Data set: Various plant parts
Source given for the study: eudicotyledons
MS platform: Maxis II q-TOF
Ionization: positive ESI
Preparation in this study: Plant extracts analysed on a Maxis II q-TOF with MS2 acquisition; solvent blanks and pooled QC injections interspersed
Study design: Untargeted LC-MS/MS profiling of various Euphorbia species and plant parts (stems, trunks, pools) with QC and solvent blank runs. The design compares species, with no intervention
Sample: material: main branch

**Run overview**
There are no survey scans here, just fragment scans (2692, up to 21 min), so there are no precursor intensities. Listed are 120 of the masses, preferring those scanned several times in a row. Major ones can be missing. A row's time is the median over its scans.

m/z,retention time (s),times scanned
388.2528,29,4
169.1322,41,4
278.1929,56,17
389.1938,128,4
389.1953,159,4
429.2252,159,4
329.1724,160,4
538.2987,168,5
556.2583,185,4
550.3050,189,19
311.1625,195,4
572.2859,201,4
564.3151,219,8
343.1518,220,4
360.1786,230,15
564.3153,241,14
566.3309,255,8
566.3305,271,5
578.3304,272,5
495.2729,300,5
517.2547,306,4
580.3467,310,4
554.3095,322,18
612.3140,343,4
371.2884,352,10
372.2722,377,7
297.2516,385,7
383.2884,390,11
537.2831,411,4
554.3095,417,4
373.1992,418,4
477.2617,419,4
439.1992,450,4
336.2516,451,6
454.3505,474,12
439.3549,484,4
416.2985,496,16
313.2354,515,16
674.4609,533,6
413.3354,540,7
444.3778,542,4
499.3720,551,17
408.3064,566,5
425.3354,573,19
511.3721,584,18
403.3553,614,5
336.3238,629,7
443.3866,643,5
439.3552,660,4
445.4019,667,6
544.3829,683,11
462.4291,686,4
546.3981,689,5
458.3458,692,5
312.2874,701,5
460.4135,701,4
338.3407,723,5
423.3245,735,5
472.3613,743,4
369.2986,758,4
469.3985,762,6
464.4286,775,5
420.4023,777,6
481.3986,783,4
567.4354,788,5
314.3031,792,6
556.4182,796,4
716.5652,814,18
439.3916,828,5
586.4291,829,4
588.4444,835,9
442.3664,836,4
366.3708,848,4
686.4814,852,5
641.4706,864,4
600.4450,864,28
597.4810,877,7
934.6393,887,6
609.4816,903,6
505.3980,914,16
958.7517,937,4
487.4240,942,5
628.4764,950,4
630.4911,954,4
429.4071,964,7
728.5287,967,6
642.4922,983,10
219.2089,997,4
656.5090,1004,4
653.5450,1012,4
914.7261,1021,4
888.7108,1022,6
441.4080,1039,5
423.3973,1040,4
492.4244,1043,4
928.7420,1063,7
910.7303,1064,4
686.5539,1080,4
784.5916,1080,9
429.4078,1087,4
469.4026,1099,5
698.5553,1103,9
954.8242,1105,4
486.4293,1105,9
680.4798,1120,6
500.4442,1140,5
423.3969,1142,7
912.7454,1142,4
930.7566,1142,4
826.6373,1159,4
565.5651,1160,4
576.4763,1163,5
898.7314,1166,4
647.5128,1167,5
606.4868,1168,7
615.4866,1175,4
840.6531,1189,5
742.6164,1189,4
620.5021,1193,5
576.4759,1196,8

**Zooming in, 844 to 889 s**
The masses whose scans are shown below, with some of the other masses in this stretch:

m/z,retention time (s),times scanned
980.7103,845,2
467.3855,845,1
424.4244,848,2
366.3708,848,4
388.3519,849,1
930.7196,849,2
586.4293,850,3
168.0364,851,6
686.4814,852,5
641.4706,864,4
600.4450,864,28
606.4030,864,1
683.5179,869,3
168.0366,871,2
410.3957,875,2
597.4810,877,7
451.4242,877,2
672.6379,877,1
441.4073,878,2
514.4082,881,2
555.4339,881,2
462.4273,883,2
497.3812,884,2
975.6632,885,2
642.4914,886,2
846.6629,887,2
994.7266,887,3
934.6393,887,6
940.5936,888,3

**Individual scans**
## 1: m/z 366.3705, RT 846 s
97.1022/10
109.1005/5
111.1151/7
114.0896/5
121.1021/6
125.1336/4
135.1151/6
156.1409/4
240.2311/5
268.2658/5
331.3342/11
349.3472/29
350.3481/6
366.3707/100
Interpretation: Likely formula C24H47NO ([M+H]+, ion C24H48NO+). (p = 0.94).
Fragment ions:
366.3707: precursor
349.3472: C24H45O+ (NH3 lost)
331.3342: C24H43+ (H2O + NH3 lost)
268.2658: C17H34NO+ (C7H14 lost)
240.2311: C15H30NO+
135.1151: C10H15+
125.1336: C9H17+
121.1021: C9H13+
114.0896: C6H12NO+
111.1151: C8H15+
109.1005: C8H13+
97.1022: C7H13+

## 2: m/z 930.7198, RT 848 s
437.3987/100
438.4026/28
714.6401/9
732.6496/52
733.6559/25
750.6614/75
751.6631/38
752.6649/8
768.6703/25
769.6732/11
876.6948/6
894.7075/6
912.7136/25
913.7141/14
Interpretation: Neutral losses: H2O to 912.7136, C6H10O5 to 768.6703, C6H12O6 to 750.6614.

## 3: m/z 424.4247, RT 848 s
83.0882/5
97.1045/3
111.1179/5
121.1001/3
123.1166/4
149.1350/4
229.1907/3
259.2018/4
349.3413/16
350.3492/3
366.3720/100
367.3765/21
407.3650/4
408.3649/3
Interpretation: Best ion formula, uncertain: C26H54N3O+. This ion alone may not settle the call. (p = 0.58).
Fragment ions:
366.3720: C24H48NO+ (C2H6N2 lost)
111.1179: C8H15+

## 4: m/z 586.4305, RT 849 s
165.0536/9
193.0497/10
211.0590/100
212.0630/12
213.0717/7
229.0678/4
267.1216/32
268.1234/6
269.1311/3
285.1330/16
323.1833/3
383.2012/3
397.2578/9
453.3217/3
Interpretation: Best ion formula, uncertain: C32H60NO8+. (p = 0.62).
Fragment ions:
397.2578: C22H37O6+
285.1330: C14H21O6+
267.1216: C14H19O5+
229.0678: C10H13O6+
213.0717: C17H9+
211.0590: C10H11O5+
193.0497: C10H9O4+
165.0536: C9H9O3+

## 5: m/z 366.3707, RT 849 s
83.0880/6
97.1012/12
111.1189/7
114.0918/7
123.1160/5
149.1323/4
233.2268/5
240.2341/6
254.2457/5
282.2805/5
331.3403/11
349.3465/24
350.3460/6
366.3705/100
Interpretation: Likely the lipid FA 24:1 amide (C24H47NO, [M+H]+). (p = 0.75).
Fragment ions:
366.3705: precursor
349.3465: C24H45O+ (NH3 lost)
282.2805: C18H36NO+ (C6H12 lost)
254.2457: C16H32NO+
240.2341: C15H30NO+
149.1323: C11H17+
123.1160: C9H15+
114.0918: C6H12NO+
97.1012: C7H13+

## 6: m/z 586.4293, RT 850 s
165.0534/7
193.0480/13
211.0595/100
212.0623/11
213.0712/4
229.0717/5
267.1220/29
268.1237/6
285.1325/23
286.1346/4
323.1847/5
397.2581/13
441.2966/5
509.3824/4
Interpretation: Best ion formula, uncertain: C32H60NO8+. (p = 0.62).
Fragment ions:
509.3824: C30H53O6+ (C2H7NO2 lost)
397.2581: C22H37O6+
285.1325: C14H21O6+
267.1220: C14H19O5+
229.0717: C10H13O6+
213.0712: C17H9+
211.0595: C10H11O5+
193.0480: C10H9O4+
165.0534: C9H9O3+

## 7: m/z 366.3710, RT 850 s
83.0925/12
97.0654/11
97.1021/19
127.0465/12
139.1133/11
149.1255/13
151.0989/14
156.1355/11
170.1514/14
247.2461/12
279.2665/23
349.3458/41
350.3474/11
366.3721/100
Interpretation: Best ion formula, uncertain: C24H48NO+. A better scan would help confirm this.

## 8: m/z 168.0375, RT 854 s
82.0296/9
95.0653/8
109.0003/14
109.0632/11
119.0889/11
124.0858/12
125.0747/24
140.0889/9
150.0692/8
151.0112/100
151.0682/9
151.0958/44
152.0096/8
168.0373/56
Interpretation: Neutral losses: NH3 to 151.0112.

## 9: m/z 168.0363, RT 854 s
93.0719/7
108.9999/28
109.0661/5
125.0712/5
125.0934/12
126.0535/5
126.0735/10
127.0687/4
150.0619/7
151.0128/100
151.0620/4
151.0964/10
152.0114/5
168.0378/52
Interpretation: Ranked ion formulas (unconfirmed): C4H7N3NaO3+, score 0.09.

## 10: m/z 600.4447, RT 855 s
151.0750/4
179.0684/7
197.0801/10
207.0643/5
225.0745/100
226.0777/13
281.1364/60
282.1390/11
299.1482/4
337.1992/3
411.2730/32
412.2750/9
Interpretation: Best ion formula, uncertain: C33H62NO8+. (p = 0.66).
Fragment ions:
411.2730: C23H39O6+
281.1364: C15H21O5+
225.0745: C11H13O5+
207.0643: C11H11O4+
197.0801: C10H13O4+
179.0684: C10H11O3+
151.0750: C9H11O2+

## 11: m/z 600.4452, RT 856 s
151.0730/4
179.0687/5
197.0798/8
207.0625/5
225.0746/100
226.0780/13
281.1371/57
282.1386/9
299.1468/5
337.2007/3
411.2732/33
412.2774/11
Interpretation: Best ion formula, uncertain: C33H62NO8+. (p = 0.66).
Fragment ions:
411.2732: C23H39O6+
299.1468: C15H23O6+
281.1371: C15H21O5+
225.0746: C11H13O5+
207.0625: C11H11O4+
197.0798: C10H13O4+
179.0687: C10H11O3+

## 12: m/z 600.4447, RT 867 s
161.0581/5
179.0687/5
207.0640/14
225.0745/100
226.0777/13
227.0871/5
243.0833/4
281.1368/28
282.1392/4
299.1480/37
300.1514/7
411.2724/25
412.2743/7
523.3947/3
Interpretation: Best ion formula, uncertain: C33H62NO8+. (p = 0.66).
Fragment ions:
411.2724: C23H39O6+
299.1480: C15H23O6+
281.1368: C15H21O5+
227.0871: C18H11+
225.0745: C11H13O5+
207.0640: C11H11O4+
179.0687: C10H11O3+
161.0581: C10H9O2+

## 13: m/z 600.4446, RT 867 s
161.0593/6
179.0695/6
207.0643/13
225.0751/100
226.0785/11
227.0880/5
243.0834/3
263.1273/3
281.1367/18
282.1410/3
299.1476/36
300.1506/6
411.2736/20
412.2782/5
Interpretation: Best ion formula, uncertain: C33H62NO8+. (p = 0.66).
Fragment ions:
411.2736: C23H39O6+
299.1476: C15H23O6+
281.1367: C15H21O5+
225.0751: C11H13O5+
207.0643: C11H11O4+
179.0695: C10H11O3+
161.0593: C10H9O2+

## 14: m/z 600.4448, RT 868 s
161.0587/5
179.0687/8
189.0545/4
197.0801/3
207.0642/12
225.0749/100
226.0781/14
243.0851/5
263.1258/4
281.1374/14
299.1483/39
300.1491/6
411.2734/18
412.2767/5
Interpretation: Best ion formula, uncertain: C33H62NO8+. (p = 0.66).
Fragment ions:
411.2734: C23H39O6+
299.1483: C15H23O6+
281.1374: C15H21O5+
263.1258: C15H19O4+
243.0851: C11H15O6+
225.0749: C11H13O5+
207.0642: C11H11O4+
179.0687: C10H11O3+
161.0587: C10H9O2+

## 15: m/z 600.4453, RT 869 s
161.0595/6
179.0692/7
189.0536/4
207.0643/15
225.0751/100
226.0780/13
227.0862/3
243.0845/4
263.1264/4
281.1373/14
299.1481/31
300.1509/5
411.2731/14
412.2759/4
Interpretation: Best ion formula, uncertain: C33H62NO8+. (p = 0.66).
Fragment ions:
411.2731: C23H39O6+
299.1481: C15H23O6+
281.1373: C15H21O5+
263.1264: C15H19O4+
243.0845: C11H15O6+
225.0751: C11H13O5+
207.0643: C11H11O4+
179.0692: C10H11O3+
161.0595: C10H9O2+

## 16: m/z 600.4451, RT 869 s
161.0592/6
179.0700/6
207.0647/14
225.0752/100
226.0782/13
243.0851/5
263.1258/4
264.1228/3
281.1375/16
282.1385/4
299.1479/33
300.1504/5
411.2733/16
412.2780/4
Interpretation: Best ion formula, uncertain: C33H62NO8+. (p = 0.66).
Fragment ions:
411.2733: C23H39O6+
299.1479: C15H23O6+
281.1375: C15H21O5+
263.1258: C15H19O4+
243.0851: C11H15O6+
225.0752: C11H13O5+
207.0647: C11H11O4+
179.0700: C10H11O3+
161.0592: C10H9O2+

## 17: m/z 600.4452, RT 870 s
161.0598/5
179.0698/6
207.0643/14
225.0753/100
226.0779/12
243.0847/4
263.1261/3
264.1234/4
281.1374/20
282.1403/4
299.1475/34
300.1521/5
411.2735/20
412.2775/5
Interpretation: Best ion formula, uncertain: C33H62NO8+. (p = 0.66).
Fragment ions:
411.2735: C23H39O6+
299.1475: C15H23O6+
281.1374: C15H21O5+
243.0847: C11H15O6+
225.0753: C11H13O5+
207.0643: C11H11O4+
179.0698: C10H11O3+
161.0598: C10H9O2+

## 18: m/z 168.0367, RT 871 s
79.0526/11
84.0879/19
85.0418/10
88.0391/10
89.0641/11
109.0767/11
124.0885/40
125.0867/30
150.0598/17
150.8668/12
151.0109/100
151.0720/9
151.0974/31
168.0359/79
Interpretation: Neutral losses: NH3 to 151.0109. By mass alone: 88.0391 C3H6NO2+.

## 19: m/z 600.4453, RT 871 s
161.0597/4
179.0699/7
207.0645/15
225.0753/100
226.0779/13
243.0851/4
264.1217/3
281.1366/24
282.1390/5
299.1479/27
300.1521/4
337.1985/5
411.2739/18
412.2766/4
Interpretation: Best ion formula, uncertain: C33H62NO8+. (p = 0.66).
Fragment ions:
411.2739: C23H39O6+
299.1479: C15H23O6+
281.1366: C15H21O5+
243.0851: C11H15O6+
225.0753: C11H13O5+
207.0645: C11H11O4+
179.0699: C10H11O3+
161.0597: C10H9O2+

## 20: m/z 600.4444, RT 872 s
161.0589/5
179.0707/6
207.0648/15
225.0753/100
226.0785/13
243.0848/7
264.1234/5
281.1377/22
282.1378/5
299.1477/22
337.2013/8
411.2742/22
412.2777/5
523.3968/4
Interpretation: Best ion formula, uncertain: C33H62NO8+. (p = 0.66).
Fragment ions:
523.3968: C31H55O6+ (C2H7NO2 lost)
411.2742: C23H39O6+
299.1477: C15H23O6+
281.1377: C15H21O5+
264.1234: C14H18NO4+
243.0848: C11H15O6+
225.0753: C11H13O5+
207.0648: C11H11O4+
179.0707: C10H11O3+
161.0589: C10H9O2+

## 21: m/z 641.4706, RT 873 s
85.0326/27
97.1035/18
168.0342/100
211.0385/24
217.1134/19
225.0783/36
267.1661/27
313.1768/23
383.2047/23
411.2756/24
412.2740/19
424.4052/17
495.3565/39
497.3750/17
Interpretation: Best ion formula, uncertain: C40H65O6+. This ion alone may not settle the call. Some main peaks are unassigned, so the spectrum may be mixed.

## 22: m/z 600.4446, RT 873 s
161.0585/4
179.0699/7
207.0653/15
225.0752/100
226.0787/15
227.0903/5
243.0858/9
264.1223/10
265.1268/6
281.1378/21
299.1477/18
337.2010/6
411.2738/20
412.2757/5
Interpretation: Best ion formula, uncertain: C33H62NO8+. (p = 0.66).
Fragment ions:
411.2738: C23H39O6+
299.1477: C15H23O6+
281.1378: C15H21O5+
265.1268: C11H21O7+
264.1223: C14H18NO4+
243.0858: C11H15O6+
227.0903: C11H15O5+
225.0752: C11H13O5+
207.0653: C11H11O4+
179.0699: C10H11O3+
161.0585: C10H9O2+

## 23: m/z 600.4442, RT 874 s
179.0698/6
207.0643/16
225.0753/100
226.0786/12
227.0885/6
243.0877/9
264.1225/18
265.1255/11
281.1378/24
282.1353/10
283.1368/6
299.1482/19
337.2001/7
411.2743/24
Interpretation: Best ion formula, uncertain: C33H62NO8+. (p = 0.66).
Fragment ions:
411.2743: C23H39O6+
299.1482: C15H23O6+
283.1368: C11H23O8+
282.1353: C14H20NO5+
281.1378: C15H21O5+
265.1255: C11H21O7+
264.1225: C14H18NO4+
243.0877: C11H15O6+
227.0885: C11H15O5+
225.0753: C11H13O5+
207.0643: C11H11O4+
179.0698: C10H11O3+

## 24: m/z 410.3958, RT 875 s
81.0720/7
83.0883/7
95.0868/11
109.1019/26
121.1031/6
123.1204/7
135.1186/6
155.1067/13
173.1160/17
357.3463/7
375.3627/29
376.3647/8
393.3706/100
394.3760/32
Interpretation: Neutral losses: NH3 to 393.3706. Ranked ion formulas (unconfirmed): C26H52NO2+, score 0.68. The first would be C26H51NO2 as [M+H]+. If C26H52NO2+: assigned ions: 393.3706 C26H49O2+, 375.3627 C26H47O+, 155.1067 C9H15O2+, 109.1019 C8H13+, 95.0868 C7H11+.

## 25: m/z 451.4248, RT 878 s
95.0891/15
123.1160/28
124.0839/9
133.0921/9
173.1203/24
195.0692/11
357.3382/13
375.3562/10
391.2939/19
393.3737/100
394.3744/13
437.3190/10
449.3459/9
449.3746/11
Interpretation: Ranked ion formulas (unconfirmed): C28H55N2O2+, score 0.19.

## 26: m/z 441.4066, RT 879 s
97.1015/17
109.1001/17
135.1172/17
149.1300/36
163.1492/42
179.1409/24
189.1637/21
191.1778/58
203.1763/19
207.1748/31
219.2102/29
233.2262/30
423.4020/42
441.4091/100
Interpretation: Likely formula C31H52O ([M+H]+, ion C31H53O+). (p = 0.91).
Fragment ions:
441.4091: precursor
423.4020: C31H51+ (H2O lost)
233.2262: C17H29+
219.2102: C16H27+
207.1748: C14H23O+
191.1778: C14H23+
189.1637: C14H21+
179.1409: C12H19O+
163.1492: C12H19+
135.1172: C10H15+
109.1001: C8H13+
97.1015: C7H13+

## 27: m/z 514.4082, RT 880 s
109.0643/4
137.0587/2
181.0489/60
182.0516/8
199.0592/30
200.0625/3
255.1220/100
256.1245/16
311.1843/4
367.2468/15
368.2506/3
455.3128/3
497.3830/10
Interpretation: Likely formula C29H52O6 ([M+NH4]+, ion C29H56NO6+). (p = 0.73).
Fragment ions:
497.3830: C29H53O6+ (NH3 lost)
255.1220: C13H19O5+
199.0592: C9H11O5+
181.0489: C9H9O4+
109.0643: C7H9O+

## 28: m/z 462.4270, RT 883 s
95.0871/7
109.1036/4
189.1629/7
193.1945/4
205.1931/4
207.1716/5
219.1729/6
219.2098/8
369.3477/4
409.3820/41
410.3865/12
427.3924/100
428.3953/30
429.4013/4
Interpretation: Neutral losses: H2O + NH3 to 427.3924. By mass alone: 95.0871 C7H11+. Ranked ion formulas (unconfirmed): C30H56NO2+, score 0.32.

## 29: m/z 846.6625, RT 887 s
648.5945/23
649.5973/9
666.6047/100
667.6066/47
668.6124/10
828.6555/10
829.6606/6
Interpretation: Best ion formula, uncertain: C47H92NO11+. (p = 0.72).
Fragment ions:
828.6555: C47H90NO10+ (H2O lost)
666.6047: C41H80NO5+
648.5945: C41H78NO4+

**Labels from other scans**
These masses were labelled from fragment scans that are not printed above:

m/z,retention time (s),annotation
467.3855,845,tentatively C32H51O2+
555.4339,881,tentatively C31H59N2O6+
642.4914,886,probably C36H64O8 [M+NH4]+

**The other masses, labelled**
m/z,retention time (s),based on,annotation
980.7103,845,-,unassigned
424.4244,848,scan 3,tentatively C26H54N3O+
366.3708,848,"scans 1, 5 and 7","likely FA 24:1 amide, C24H47NO [M+H]+, usually a lab contaminant"
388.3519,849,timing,"probably [M+Na]+ of the molecule that gives 366.3708 (likely FA 24:1 amide), usually a lab contaminant"
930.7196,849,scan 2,unassigned
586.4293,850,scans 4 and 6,tentatively C32H60NO8+
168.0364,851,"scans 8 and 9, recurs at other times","unassigned (perhaps background, or a peak's tail)"
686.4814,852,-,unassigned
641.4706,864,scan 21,tentatively C40H65O6+ (the spectrum may be mixed)
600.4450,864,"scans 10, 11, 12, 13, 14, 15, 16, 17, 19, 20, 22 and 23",tentatively C33H62NO8+
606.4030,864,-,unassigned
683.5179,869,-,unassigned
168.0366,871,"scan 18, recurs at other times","unassigned (perhaps background, or a peak's tail)"
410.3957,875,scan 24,unassigned
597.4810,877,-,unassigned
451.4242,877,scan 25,unassigned
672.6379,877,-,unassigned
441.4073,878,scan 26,probably C31H52O [M+H]+
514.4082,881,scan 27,probably C29H52O6 [M+NH4]+
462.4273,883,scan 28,unassigned
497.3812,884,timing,probably [M+H]+ of the molecule that gives 514.4082 (C29H52O6)
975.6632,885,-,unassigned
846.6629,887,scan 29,tentatively C47H92NO11+
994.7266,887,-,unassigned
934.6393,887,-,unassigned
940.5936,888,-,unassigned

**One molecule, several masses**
- At 848 s, 2 masses probably come from one molecule, likely FA 24:1 amide (C24H47NO), usually a lab contaminant: 366.3708 [M+H]+ and 388.3519 [M+Na]+.
- At 881 s, 2 masses probably come from one molecule, C29H52O6: 514.4082 [M+NH4]+ and 497.3812 [M+H]+.